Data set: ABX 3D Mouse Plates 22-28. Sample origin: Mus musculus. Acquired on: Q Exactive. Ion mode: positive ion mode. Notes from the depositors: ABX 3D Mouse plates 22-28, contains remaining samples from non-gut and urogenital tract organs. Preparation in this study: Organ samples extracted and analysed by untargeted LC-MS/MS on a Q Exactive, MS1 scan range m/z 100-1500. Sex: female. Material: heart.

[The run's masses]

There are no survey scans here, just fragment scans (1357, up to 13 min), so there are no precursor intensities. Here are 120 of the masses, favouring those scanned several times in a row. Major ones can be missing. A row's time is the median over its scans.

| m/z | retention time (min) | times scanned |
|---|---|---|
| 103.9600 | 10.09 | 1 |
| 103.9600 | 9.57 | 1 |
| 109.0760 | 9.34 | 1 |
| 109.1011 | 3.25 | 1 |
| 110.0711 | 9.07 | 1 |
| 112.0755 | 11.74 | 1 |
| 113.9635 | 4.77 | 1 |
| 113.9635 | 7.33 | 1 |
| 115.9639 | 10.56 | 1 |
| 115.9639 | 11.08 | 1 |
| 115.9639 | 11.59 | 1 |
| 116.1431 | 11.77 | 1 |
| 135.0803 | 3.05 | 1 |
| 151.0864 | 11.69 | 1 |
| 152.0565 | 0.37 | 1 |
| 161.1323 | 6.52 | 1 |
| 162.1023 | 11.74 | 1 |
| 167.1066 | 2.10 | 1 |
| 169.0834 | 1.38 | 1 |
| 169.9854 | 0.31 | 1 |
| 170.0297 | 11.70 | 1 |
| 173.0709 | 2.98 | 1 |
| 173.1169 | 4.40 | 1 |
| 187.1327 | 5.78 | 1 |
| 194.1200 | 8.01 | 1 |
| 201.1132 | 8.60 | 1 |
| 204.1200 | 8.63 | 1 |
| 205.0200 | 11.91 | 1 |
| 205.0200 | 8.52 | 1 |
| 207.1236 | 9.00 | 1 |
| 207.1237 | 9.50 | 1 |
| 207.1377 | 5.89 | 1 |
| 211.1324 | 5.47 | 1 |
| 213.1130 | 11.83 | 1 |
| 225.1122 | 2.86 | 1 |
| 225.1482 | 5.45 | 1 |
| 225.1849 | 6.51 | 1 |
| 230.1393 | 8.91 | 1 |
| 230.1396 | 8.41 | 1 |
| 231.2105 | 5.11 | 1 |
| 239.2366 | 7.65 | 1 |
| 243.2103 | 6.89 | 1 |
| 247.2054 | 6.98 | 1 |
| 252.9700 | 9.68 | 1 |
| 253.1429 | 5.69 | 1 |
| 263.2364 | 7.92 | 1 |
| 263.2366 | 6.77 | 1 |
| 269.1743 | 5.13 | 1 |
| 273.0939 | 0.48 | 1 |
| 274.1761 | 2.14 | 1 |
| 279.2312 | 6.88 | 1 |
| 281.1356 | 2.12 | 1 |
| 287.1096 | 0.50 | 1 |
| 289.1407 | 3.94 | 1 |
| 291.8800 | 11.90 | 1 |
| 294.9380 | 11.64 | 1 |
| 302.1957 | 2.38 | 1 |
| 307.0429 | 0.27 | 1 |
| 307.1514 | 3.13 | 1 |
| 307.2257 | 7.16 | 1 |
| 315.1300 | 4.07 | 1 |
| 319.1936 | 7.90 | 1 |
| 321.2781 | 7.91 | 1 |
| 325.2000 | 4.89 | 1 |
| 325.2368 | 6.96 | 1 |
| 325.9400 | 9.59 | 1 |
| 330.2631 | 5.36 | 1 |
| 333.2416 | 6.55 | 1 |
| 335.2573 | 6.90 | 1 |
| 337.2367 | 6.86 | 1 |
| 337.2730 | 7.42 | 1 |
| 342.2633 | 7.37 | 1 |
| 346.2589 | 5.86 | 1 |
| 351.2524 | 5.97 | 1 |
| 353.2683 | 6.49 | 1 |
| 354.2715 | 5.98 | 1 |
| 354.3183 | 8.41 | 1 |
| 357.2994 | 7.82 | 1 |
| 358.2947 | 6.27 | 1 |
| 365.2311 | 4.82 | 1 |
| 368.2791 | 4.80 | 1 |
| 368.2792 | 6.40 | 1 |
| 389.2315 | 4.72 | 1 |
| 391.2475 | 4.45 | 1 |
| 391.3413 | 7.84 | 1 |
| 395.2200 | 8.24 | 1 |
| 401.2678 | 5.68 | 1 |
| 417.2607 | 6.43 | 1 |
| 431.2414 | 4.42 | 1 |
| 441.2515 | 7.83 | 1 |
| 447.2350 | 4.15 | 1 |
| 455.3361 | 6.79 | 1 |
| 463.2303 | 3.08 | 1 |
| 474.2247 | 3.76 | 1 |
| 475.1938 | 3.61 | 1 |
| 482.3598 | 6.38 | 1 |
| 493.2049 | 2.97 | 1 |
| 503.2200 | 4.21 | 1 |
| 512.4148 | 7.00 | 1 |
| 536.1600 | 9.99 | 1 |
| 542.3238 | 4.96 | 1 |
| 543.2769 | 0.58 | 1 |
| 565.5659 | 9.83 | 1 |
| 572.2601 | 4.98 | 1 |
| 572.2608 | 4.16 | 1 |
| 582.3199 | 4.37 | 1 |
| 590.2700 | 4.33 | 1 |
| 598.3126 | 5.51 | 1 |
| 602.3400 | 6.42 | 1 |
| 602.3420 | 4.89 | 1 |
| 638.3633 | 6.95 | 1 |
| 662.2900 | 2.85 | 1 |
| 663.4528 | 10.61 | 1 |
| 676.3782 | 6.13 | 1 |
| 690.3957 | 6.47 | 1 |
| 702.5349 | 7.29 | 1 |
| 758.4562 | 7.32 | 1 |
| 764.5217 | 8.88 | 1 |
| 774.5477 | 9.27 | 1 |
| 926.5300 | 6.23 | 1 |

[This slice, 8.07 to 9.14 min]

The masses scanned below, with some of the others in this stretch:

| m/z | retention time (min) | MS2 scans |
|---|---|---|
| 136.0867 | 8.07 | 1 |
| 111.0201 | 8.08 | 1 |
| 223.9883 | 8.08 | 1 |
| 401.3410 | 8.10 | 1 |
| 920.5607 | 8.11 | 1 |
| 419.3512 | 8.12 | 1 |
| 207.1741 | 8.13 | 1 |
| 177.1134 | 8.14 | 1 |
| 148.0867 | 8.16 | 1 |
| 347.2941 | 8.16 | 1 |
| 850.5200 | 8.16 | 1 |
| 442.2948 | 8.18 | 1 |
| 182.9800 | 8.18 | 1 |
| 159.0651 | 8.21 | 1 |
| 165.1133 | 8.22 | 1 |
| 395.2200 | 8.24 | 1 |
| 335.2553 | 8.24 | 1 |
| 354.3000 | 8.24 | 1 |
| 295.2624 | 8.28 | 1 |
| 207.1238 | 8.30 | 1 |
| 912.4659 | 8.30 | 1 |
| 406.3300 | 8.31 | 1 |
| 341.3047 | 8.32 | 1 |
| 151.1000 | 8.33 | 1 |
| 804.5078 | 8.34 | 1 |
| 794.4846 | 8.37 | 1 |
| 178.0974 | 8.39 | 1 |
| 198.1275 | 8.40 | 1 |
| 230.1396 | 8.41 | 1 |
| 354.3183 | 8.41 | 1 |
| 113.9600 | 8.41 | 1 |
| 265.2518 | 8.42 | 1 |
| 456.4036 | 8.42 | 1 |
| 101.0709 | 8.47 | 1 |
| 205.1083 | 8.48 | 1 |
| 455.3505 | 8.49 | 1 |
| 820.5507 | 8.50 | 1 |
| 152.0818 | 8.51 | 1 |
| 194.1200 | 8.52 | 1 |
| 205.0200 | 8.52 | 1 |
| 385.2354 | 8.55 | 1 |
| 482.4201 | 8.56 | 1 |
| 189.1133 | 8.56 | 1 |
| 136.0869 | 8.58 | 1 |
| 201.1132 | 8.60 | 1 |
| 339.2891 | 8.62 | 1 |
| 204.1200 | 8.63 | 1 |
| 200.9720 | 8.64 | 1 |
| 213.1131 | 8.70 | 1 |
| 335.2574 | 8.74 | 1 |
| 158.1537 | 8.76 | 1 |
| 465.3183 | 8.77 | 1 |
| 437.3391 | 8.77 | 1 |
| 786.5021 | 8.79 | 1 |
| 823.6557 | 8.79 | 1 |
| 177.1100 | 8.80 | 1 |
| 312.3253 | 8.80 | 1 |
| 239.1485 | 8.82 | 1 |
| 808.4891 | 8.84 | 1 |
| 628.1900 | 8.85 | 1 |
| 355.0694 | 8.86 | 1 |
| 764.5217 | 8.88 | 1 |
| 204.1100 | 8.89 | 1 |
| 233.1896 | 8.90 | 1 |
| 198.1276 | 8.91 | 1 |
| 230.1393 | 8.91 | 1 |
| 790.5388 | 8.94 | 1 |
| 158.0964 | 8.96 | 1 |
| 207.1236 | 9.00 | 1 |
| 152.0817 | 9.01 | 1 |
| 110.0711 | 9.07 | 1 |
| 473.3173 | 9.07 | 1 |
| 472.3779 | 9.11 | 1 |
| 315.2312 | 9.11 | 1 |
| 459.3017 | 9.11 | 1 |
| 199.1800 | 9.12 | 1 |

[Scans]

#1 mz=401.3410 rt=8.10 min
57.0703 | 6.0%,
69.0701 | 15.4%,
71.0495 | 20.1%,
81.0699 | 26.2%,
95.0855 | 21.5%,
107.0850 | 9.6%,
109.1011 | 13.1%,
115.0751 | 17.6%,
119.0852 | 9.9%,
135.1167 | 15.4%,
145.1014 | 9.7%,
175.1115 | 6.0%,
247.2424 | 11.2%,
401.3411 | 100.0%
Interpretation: Composition C27H45O2+; not identified further. (p = 1.00).
Fragment ions: 401.3411 precursor | 247.2424 C18H31+ (loss of C9H14O2) | 175.1115 C12H15O+ | 145.1014 C11H13+ | 135.1167 C10H15+ | 119.0852 C9H11+ | 115.0751 C6H11O2+ | 109.1011 C8H13+ | 107.0850 C8H11+ | 95.0855 C7H11+ | 81.0699 C6H9+ | 71.0495 C4H7O+ | 69.0701 C5H9+ | 57.0703 C4H9+

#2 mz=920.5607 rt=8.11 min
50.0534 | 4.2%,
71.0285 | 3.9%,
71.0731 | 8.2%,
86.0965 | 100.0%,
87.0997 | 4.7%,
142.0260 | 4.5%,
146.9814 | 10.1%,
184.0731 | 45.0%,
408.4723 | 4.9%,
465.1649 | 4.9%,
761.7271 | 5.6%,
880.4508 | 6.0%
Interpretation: C48H84NNaO12P+; most likely C48H84NO12P as [M+Na]+. No structure assigned. (p = 0.72).
Fragment ions: 146.9814 C2H5NaO4P+ | 86.0965 C5H12N+

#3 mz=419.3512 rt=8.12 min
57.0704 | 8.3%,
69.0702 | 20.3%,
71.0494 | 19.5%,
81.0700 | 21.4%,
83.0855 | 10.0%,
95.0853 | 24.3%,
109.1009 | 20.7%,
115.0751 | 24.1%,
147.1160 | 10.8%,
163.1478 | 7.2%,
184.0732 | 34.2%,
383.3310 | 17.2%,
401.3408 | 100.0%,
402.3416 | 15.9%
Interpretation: Mass differences fit H2O to 401.3408, 2 H2O to 383.3310. Small ions: 163.1478 C12H19+, 115.0751 C6H11O2+, 109.1009 C8H13+, 95.0853 C7H11+, 83.0855 C6H11+, 81.0700 C6H9+, 71.0494 C4H7O+, 69.0702 C5H9+, 57.0704 C4H9+.

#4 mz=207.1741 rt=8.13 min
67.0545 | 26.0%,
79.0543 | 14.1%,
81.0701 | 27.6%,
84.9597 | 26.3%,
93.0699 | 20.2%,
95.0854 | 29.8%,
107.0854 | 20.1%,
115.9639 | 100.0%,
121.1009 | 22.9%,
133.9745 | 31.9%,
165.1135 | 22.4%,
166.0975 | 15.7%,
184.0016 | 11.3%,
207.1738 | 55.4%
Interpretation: C14H23O+; most likely C14H22O as [M+H]+. No structure assigned.

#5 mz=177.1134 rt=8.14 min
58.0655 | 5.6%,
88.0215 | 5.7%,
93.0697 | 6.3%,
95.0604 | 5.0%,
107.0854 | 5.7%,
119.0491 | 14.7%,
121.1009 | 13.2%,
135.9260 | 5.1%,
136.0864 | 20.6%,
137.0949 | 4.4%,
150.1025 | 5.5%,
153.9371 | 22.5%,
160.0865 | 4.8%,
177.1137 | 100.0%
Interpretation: Composition C9H13N4+; not identified further. Another ion of the same compound would help confirm this.

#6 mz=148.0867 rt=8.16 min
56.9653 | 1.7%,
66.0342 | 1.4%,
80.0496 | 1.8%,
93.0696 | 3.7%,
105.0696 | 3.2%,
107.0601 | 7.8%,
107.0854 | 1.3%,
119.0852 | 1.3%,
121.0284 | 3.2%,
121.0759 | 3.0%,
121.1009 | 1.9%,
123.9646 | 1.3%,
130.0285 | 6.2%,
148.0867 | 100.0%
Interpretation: Tentative composition C8H10N3+. A better scan would help confirm this.

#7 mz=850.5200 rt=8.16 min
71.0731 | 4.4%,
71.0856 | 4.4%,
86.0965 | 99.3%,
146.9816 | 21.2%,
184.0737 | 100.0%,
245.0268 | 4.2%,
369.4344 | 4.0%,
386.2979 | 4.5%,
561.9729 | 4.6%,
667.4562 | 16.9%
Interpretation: Tentative composition C44H78NNaO11P+. (p = 0.69).
Fragment ions: 245.0268 C7H10NaO8+ | 146.9816 C2H5NaO4P+ | 86.0965 C5H12N+ | 71.0856 C5H11+

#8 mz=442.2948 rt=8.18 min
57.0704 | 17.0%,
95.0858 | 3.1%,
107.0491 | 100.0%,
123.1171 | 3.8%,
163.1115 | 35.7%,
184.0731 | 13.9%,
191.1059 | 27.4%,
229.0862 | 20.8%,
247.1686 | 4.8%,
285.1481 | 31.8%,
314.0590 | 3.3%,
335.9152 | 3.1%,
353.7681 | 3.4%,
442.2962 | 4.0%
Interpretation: C27H40NO4+; most likely C27H36O4 as [M+NH4]+. No structure assigned. (p = 0.95).
Fragment ions: 442.2962 precursor | 285.1481 C18H21O3+ (loss of C9H19NO) | 247.1686 C16H23O2+ (loss of C11H17NO2) | 229.0862 C14H13O3+ | 191.1059 C12H15O2+ | 163.1115 C11H15O+ | 107.0491 C7H7O+ | 57.0704 C4H9+

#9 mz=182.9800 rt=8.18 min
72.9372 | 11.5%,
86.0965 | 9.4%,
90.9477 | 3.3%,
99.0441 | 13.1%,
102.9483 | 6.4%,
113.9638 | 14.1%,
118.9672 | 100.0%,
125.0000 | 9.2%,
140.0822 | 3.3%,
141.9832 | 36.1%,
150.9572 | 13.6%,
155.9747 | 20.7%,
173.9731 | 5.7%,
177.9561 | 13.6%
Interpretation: Likely inorganic or metal-containing ion. (p = 0.80)

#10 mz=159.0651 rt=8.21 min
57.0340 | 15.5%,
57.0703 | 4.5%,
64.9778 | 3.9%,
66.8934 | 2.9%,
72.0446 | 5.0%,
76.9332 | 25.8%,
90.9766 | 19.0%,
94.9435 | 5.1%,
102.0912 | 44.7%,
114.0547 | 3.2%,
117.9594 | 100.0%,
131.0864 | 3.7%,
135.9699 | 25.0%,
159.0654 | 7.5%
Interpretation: Likely inorganic or metal-containing ion. A better scan would help confirm this. (p = 0.78)

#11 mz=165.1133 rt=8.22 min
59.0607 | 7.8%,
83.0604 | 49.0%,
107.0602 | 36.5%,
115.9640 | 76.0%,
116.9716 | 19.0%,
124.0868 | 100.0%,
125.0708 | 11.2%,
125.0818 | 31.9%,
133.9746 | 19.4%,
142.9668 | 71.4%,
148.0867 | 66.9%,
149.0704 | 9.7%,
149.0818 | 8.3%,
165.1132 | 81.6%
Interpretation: Composition C8H13N4+; not identified further. (p = 1.00).
Fragment ions: 165.1132 precursor | 149.0818 C7H9N4+ (loss of CH4) | 148.0867 C8H10N3+ (loss of NH3) | 125.0818 C5H9N4+ (loss of C3H4) | 124.0868 C6H10N3+ (loss of C2H3N) | 107.0602 C6H7N2+ (loss of C2H6N2) | 83.0604 C4H7N2+ (loss of C4H6N2) | 59.0607 C2H7N2+ (loss of C6H6N2)

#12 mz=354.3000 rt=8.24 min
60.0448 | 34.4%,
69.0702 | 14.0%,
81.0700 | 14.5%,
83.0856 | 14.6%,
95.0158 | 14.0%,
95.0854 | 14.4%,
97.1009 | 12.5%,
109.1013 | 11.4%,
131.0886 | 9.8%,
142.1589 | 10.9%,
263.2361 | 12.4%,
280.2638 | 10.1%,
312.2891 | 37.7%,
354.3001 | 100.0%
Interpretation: C21H40NO3+; most likely C21H39NO3 as [M+H]+. No structure assigned. (p = 0.74).
Candidates, with the chance of each: methyl 10-acetamido-9-hydroxyoctadecanoate, CCCCCCCCC(NC(C)=O)C(O)CCCCCCCC(=O)OC as [M+H-H2O]+ (18%) | CCCCCCCCC1N=C(C)OC1CCCCCCCC(=O)OC as [M+H]+ (8%) | methyl 8-[(2S,3R)-1-acetyl-3-octylaziridin-2-yl]octanoate, CCCCCCCCC1C(CCCCCCCC(=O)OC)N1C(C)=O as [M+H]+ (7%) | CCCCCCCCC1OC(C)=NC1CCCCCCCC(=O)OC as [M+H]+ (6%) | something else (61%)
Fragment ions: 354.3001 precursor | 312.2891 C19H38NO2+ (loss of C2H2O) | 280.2638 C18H34NO+ (loss of C3H6O2) | 263.2361 C18H31O+ (loss of C3H9NO2) | 142.1589 C9H20N+ | 109.1013 C8H13+ | 97.1009 C7H13+ | 95.0854 C7H11+ | 83.0856 C6H11+ | 81.0700 C6H9+ | 69.0702 C5H9+ | 60.0448 C2H6NO+

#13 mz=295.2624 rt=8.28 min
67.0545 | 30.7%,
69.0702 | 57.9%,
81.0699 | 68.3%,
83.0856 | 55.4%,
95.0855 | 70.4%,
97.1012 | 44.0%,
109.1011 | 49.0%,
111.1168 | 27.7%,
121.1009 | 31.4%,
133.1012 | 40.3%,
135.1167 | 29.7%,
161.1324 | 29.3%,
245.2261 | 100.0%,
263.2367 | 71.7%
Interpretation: Tentatively the lipid FA 18:1;O methyl ester (C19H36O3, [M+H-H2O]+). (p = 0.66).
Fragment ions: 263.2367 C18H31O+ (loss of CH4O) | 245.2261 C18H29+ | 161.1324 C12H17+ | 135.1167 C10H15+ (loss of C9H20O2) | 133.1012 C10H13+ | 121.1009 C9H13+ (loss of C10H22O2) | 111.1168 C8H15+ (loss of C11H20O2) | 109.1011 C8H13+ (loss of C11H22O2) | 97.1012 C7H13+ (loss of C12H22O2) | 95.0855 C7H11+ | 83.0856 C6H11+ | 81.0699 C6H9+ | 69.0702 C5H9+ | 67.0545 C5H7+

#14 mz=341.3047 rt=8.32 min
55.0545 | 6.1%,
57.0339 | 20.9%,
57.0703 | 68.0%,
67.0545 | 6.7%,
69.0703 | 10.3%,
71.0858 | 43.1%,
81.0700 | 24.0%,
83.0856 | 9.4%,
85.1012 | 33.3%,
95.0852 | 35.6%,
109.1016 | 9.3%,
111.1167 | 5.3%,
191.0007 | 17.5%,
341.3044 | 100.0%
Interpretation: Composition C21H41O3+; not identified further. (p = 1.00).
Fragment ions: 341.3044 precursor | 111.1167 C8H15+ | 109.1016 C8H13+ | 95.0852 C7H11+ | 85.1012 C6H13+ | 83.0856 C6H11+ | 81.0700 C6H9+ | 71.0858 C5H11+ | 69.0703 C5H9+ | 67.0545 C5H7+ | 57.0703 C4H9+ | 57.0339 C3H5O+ | 55.0545 C4H7+

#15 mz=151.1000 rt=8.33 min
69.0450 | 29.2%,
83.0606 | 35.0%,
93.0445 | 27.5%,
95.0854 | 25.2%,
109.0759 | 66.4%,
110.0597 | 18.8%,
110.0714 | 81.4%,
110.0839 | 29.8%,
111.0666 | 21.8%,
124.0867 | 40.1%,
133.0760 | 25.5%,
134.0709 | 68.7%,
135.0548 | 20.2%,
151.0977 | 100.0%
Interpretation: Composition C7H11N4+; not identified further. (p = 0.92).
Fragment ions: 151.0977 precursor | 134.0709 C7H8N3+ (loss of NH3) | 124.0867 C6H10N3+ (loss of HCN) | 111.0666 C4H7N4+ (loss of C3H4) | 110.0714 C5H8N3+ (loss of C2H3N) | 109.0759 C6H9N2+ (loss of CH2N2) | 93.0445 C5H5N2+ (loss of C2H6N2) | 83.0606 C4H7N2+ (loss of C3H4N2) | 69.0450 C3H5N2+ (loss of C4H6N2)

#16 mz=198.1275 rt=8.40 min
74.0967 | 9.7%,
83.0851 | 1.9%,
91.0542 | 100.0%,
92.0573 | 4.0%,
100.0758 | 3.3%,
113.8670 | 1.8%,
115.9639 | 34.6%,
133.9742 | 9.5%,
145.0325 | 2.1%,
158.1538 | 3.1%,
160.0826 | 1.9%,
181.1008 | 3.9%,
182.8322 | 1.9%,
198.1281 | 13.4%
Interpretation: Composition C14H16N+; not identified further. (p = 0.97).
Fragment ions: 198.1281 precursor | 91.0542 C7H7+ (loss of C7H9N)

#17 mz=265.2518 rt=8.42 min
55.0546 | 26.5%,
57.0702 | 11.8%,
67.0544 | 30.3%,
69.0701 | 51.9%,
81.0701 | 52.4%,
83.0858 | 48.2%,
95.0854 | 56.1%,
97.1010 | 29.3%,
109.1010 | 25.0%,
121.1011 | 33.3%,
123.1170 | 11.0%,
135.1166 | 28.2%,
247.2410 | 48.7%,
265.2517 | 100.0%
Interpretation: FA 18:1, C18H34O2, [M+H-H2O]+ (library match).
Fragment ions: 265.2517 precursor | 247.2410 C18H31+ (loss of H2O) | 135.1166 C10H15+ (loss of C8H18O) | 123.1170 C9H15+ (loss of C9H18O) | 121.1011 C9H13+ (loss of C9H20O) | 109.1010 C8H13+ (loss of C10H20O) | 97.1010 C7H13+ (loss of C11H20O) | 95.0854 C7H11+ (loss of C11H22O) | 83.0858 C6H11+ (loss of C12H22O) | 81.0701 C6H9+ (loss of C12H24O) | 69.0701 C5H9+ (loss of C13H24O) | 67.0544 C5H7+ (loss of C13H26O) | 57.0702 C4H9+ | 55.0546 C4H7+

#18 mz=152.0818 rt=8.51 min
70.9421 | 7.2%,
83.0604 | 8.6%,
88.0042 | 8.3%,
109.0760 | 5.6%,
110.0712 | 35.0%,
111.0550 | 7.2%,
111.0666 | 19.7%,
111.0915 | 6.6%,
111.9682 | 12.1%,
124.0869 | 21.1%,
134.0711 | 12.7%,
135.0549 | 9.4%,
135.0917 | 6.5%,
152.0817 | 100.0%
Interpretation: Composition C7H10N3O+; not identified further. (p = 1.00).
Fragment ions: 152.0817 precursor | 135.0549 C7H7N2O+ (loss of NH3) | 134.0711 C7H8N3+ (loss of H2O) | 124.0869 C6H10N3+ (loss of CO) | 111.0550 C5H7N2O+ (loss of C2H3N) | 110.0712 C5H8N3+ (loss of C2H2O) | 109.0760 C6H9N2+ (loss of HNCO) | 83.0604 C4H7N2+ (loss of C3H3NO)

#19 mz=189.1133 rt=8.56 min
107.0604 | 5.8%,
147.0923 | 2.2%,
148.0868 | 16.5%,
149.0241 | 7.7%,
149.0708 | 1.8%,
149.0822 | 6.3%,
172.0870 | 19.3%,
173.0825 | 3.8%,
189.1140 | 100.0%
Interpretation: Composition C10H13N4+; not identified further. (p = 0.99).
Fragment ions: 189.1140 precursor | 173.0825 C9H9N4+ (loss of CH4) | 172.0870 C10H10N3+ (loss of NH3) | 149.0822 C7H9N4+ (loss of C3H4) | 148.0868 C8H10N3+ (loss of C2H3N) | 147.0923 C9H11N2+ (loss of CH2N2) | 107.0604 C6H7N2+ (loss of C4H6N2)

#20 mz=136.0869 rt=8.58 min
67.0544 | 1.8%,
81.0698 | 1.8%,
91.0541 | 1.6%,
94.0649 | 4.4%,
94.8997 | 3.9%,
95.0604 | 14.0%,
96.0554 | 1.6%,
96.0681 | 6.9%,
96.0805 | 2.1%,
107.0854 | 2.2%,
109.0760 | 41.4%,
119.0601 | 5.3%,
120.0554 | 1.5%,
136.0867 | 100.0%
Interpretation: Composition C7H10N3+; not identified further. (p = 1.00).
Fragment ions: 136.0867 precursor | 119.0601 C7H7N2+ (loss of NH3) | 109.0760 C6H9N2+ (loss of HCN) | 96.0805 C6H10N+ (loss of CN2) | 95.0604 C5H7N2+ (loss of C2H3N) | 94.0649 C6H8N+ (loss of CH2N2) | 81.0698 C6H9+ (loss of CHN3) | 67.0544 C5H7+ (loss of C2H3N3)

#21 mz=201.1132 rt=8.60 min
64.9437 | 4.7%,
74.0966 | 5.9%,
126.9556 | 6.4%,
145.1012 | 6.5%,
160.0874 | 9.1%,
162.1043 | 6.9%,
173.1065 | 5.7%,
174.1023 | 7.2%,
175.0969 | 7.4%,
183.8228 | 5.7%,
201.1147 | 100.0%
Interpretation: Tentative composition C11H13N4+.

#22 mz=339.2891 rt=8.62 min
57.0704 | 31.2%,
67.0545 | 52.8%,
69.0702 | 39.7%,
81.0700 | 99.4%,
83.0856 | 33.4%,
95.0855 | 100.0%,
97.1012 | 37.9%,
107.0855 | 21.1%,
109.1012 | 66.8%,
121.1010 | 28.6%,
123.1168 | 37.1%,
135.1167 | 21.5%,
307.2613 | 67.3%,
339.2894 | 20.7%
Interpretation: C21H39O3+; most likely C21H40O4 as [M+H-H2O]+. No structure assigned. (p = 0.94).
Fragment ions: 339.2894 precursor | 135.1167 C10H15+ | 123.1168 C9H15+ | 121.1010 C9H13+ | 109.1012 C8H13+ | 107.0855 C8H11+ | 97.1012 C7H13+ | 95.0855 C7H11+ | 83.0856 C6H11+ | 81.0700 C6H9+ | 69.0702 C5H9+ | 67.0545 C5H7+ | 57.0704 C4H9+

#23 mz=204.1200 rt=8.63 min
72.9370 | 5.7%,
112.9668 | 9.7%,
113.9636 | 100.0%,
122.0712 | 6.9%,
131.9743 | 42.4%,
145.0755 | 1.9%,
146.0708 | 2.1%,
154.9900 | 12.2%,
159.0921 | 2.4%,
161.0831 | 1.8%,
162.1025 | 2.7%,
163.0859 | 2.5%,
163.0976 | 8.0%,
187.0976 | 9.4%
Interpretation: Small ions: 122.0712 C6H8N3+.

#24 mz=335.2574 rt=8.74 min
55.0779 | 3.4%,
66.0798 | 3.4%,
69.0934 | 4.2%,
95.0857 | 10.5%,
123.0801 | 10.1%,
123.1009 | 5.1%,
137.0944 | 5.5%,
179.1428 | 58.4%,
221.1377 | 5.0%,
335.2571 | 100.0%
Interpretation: Composition C21H35O3+; not identified further. (p = 0.95).
Fragment ions: 335.2571 precursor | 179.1428 C12H19O+ (loss of C9H16O2) | 123.0801 C8H11O+ | 95.0857 C7H11+

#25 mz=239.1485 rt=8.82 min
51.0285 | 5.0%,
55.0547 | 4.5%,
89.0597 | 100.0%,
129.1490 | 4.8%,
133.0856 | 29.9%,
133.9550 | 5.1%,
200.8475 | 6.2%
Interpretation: [M+H]+ of C10H22O6; probably pentaethylene glycol, OCCOCCOCCOCCOCCO or a near isomer. (p = 0.82).
Candidates for C10H22O6 [M+H]+, with the chance of each: pentaethylene glycol, OCCOCCOCCOCCOCCO (44%) | something else (56%)
Fragment ions: 133.0856 C6H13O3+ (loss of C4H10O3) | 89.0597 C4H9O2+ (loss of C6H14O4) | 55.0547 C4H7+

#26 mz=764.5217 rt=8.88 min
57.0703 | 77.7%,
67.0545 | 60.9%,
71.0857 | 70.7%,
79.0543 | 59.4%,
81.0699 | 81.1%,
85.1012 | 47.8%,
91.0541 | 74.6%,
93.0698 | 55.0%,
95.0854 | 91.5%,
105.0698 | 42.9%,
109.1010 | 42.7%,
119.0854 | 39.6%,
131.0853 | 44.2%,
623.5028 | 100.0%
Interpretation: [M+H]+ of PE 38:6, C43H74NO8P (rule-based lipid annotation). Only the total of carbons and double bonds is known.
Fragment ions: 623.5028 C41H67O4+ (loss of C2H8NO4P) | 131.0853 C10H11+ | 119.0854 C9H11+ | 109.1010 C8H13+ | 105.0698 C8H9+ | 95.0854 C7H11+ | 93.0698 C7H9+ | 91.0541 C7H7+ | 85.1012 C6H13+ | 81.0699 C6H9+ | 79.0543 C6H7+ | 71.0857 C5H11+ | 67.0545 C5H7+ | 57.0703 C4H9+

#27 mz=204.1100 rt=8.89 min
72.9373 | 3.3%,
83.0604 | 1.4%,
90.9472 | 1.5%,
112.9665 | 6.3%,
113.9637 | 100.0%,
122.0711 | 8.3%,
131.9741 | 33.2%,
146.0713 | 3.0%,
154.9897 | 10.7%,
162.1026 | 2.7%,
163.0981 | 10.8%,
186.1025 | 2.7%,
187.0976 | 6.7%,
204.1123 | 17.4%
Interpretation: Small ions: 122.0711 C6H8N3+.

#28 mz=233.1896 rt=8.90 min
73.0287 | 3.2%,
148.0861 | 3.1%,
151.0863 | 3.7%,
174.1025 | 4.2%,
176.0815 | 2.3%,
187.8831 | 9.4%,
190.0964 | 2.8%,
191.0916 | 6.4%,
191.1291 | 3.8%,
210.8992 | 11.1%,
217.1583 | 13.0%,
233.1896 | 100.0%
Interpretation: C16H25O+; most likely C16H24O as [M+H]+. No structure assigned.

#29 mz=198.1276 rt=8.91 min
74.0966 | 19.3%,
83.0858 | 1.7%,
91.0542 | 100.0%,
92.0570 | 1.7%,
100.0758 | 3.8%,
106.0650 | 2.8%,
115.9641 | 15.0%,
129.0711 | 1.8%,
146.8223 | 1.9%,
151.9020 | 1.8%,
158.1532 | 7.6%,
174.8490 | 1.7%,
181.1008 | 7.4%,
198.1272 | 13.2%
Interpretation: Composition C14H16N+; not identified further. (p = 1.00).
Fragment ions: 198.1272 precursor | 181.1008 C14H13+ (loss of NH3) | 91.0542 C7H7+ (loss of C7H9N)

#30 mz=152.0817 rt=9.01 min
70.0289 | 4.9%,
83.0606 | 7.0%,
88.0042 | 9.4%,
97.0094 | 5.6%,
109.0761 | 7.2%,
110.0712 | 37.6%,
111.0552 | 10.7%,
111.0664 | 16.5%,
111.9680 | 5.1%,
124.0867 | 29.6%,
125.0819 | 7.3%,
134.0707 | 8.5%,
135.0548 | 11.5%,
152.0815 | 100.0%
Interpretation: Composition C7H10N3O+; not identified further. (p = 1.00).
Fragment ions: 152.0815 precursor | 135.0548 C7H7N2O+ (loss of NH3) | 134.0707 C7H8N3+ (loss of H2O) | 124.0867 C6H10N3+ (loss of CO) | 111.0552 C5H7N2O+ (loss of C2H3N) | 110.0712 C5H8N3+ (loss of C2H2O) | 109.0761 C6H9N2+ (loss of HNCO) | 83.0606 C4H7N2+ (loss of C3H3NO) | 70.0289 C3H4NO+ (loss of C4H6N2)

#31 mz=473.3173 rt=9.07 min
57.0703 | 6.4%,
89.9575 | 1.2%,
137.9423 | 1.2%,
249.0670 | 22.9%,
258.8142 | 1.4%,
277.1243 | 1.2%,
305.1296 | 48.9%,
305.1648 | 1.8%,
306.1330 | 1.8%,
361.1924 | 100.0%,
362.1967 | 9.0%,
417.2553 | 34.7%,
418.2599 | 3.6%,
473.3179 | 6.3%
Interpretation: C29H46O3P+; most likely C29H45O3P as [M+H]+. No structure assigned. (p = 0.94).
Candidates for C29H45O3P [M+H]+, with the chance of each: CC(C)(C)c1ccc(OP(C)(=O)Oc2ccc(C(C)(C)C)cc2C(C)(C)C)c(C(C)(C)C)c1 (25%) | bis(2,4-ditert-butylphenyl) methyl phosphite, COP(Oc1ccc(C(C)(C)C)cc1C(C)(C)C)Oc1ccc(C(C)(C)C)cc1C(C)(C)C (14%) | Cc1cc(C(C)(C)C)c(OP(O)Oc2ccc(C(C)(C)C)cc2C(C)(C)C)c(C(C)(C)C)c1 (11%) | something else (50%)
Fragment ions: 473.3179 precursor | 417.2553 C25H38O3P+ (loss of C4H8) | 361.1924 C21H30O3P+ (loss of C8H16) | 305.1296 C17H22O3P+ (loss of C12H24) | 249.0670 C13H14O3P+ | 57.0703 C4H9+

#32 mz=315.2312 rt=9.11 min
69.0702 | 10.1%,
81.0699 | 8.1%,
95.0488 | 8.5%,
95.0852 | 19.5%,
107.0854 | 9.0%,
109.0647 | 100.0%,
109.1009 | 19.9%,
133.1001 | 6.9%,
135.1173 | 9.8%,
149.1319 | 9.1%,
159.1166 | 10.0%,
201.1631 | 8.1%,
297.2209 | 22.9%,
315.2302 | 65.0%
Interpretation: Composition C21H31O2+; not identified further. (p = 1.00).
Fragment ions: 315.2302 precursor | 297.2209 C21H29O+ (loss of H2O) | 201.1631 C15H21+ (loss of C6H10O2) | 159.1166 C12H15+ (loss of C9H16O2) | 149.1319 C11H17+ (loss of C10H14O2) | 135.1173 C10H15+ (loss of C11H16O2) | 109.1009 C8H13+ | 109.0647 C7H9O+ | 107.0854 C8H11+ | 95.0852 C7H11+ | 95.0488 C6H7O+ | 81.0699 C6H9+ | 69.0702 C5H9+

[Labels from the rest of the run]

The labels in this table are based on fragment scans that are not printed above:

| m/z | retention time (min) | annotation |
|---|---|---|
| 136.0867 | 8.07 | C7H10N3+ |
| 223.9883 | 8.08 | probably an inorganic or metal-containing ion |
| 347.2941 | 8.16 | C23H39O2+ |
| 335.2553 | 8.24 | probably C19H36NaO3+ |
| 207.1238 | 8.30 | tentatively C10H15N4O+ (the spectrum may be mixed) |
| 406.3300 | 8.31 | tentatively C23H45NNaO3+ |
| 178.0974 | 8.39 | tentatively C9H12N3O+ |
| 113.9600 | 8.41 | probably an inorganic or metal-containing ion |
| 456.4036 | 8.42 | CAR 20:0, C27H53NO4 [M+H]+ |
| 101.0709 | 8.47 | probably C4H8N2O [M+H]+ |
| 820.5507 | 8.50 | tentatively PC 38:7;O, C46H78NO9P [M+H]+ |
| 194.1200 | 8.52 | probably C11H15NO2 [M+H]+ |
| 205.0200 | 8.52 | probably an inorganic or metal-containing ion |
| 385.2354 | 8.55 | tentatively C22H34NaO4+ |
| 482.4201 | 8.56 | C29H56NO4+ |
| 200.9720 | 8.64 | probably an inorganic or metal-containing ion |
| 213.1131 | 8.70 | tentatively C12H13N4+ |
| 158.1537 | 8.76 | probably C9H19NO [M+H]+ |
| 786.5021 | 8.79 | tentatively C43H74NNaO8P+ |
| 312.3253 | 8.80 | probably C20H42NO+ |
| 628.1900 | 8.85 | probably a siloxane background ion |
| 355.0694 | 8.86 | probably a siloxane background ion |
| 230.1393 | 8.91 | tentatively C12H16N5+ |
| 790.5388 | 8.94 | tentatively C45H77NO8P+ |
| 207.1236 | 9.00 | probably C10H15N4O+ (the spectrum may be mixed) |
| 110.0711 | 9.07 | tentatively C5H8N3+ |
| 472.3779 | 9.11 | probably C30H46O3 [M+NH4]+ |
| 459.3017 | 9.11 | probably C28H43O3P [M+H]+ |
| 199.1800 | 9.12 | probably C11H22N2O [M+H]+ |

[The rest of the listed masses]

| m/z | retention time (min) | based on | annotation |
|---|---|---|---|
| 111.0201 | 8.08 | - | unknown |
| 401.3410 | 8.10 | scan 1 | C27H45O2+ |
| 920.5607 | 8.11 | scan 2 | probably C48H84NO12P [M+Na]+ |
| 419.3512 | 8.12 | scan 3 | unknown |
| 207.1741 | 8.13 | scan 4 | probably C14H22O [M+H]+ |
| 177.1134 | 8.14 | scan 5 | probably C9H13N4+ |
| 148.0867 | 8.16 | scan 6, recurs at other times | tentatively C8H10N3+ (perhaps background, or a peak's tail) |
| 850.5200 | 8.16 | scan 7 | tentatively C44H78NNaO11P+ |
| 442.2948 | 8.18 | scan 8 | probably C27H36O4 [M+NH4]+ |
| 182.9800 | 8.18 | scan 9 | probably an inorganic or metal-containing ion |
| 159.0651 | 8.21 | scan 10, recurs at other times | probably an inorganic or metal-containing ion (perhaps background, or a peak's tail) |
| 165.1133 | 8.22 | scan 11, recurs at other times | C8H13N4+ (perhaps background, or a peak's tail) |
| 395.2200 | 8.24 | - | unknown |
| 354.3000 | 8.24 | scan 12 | probably C21H39NO3 [M+H]+ |
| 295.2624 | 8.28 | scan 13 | tentatively FA 18:1;O methyl ester, C19H36O3 [M+H-H2O]+ |
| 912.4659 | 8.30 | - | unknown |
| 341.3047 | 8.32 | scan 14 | C21H41O3+ |
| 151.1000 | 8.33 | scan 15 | C7H11N4+ |
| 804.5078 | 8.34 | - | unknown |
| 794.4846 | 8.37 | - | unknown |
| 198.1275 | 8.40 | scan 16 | C14H16N+ |
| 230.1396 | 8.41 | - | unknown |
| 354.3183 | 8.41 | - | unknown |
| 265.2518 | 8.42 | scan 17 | putatively FA 18:1, C18H34O2 [M+H-H2O]+ |
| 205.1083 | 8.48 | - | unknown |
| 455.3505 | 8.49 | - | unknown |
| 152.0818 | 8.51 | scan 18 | C7H10N3O+ |
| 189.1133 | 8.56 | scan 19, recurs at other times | C10H13N4+ (perhaps background, or a peak's tail) |
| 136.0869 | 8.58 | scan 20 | C7H10N3+ |
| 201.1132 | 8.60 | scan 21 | tentatively C11H13N4+ |
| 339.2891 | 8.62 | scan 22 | probably C21H40O4 [M+H-H2O]+ |
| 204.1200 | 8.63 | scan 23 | unknown |
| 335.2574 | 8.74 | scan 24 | C21H35O3+ |
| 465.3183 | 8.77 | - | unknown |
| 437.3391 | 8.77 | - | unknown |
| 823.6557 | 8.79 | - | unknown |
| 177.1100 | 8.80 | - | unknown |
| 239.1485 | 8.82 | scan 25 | likely pentaethylene glycol or an isomer, C10H22O6 [M+H]+, usually a lab contaminant |
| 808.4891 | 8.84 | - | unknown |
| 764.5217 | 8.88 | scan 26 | PE 38:6, C43H74NO8P [M+H]+ |
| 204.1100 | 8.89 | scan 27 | unknown |
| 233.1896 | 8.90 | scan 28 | probably C16H24O [M+H]+ |
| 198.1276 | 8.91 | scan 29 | C14H16N+ |
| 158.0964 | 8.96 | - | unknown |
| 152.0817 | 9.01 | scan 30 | C7H10N3O+ |
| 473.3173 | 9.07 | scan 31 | probably C29H45O3P [M+H]+ |
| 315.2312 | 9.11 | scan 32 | C21H31O2+ |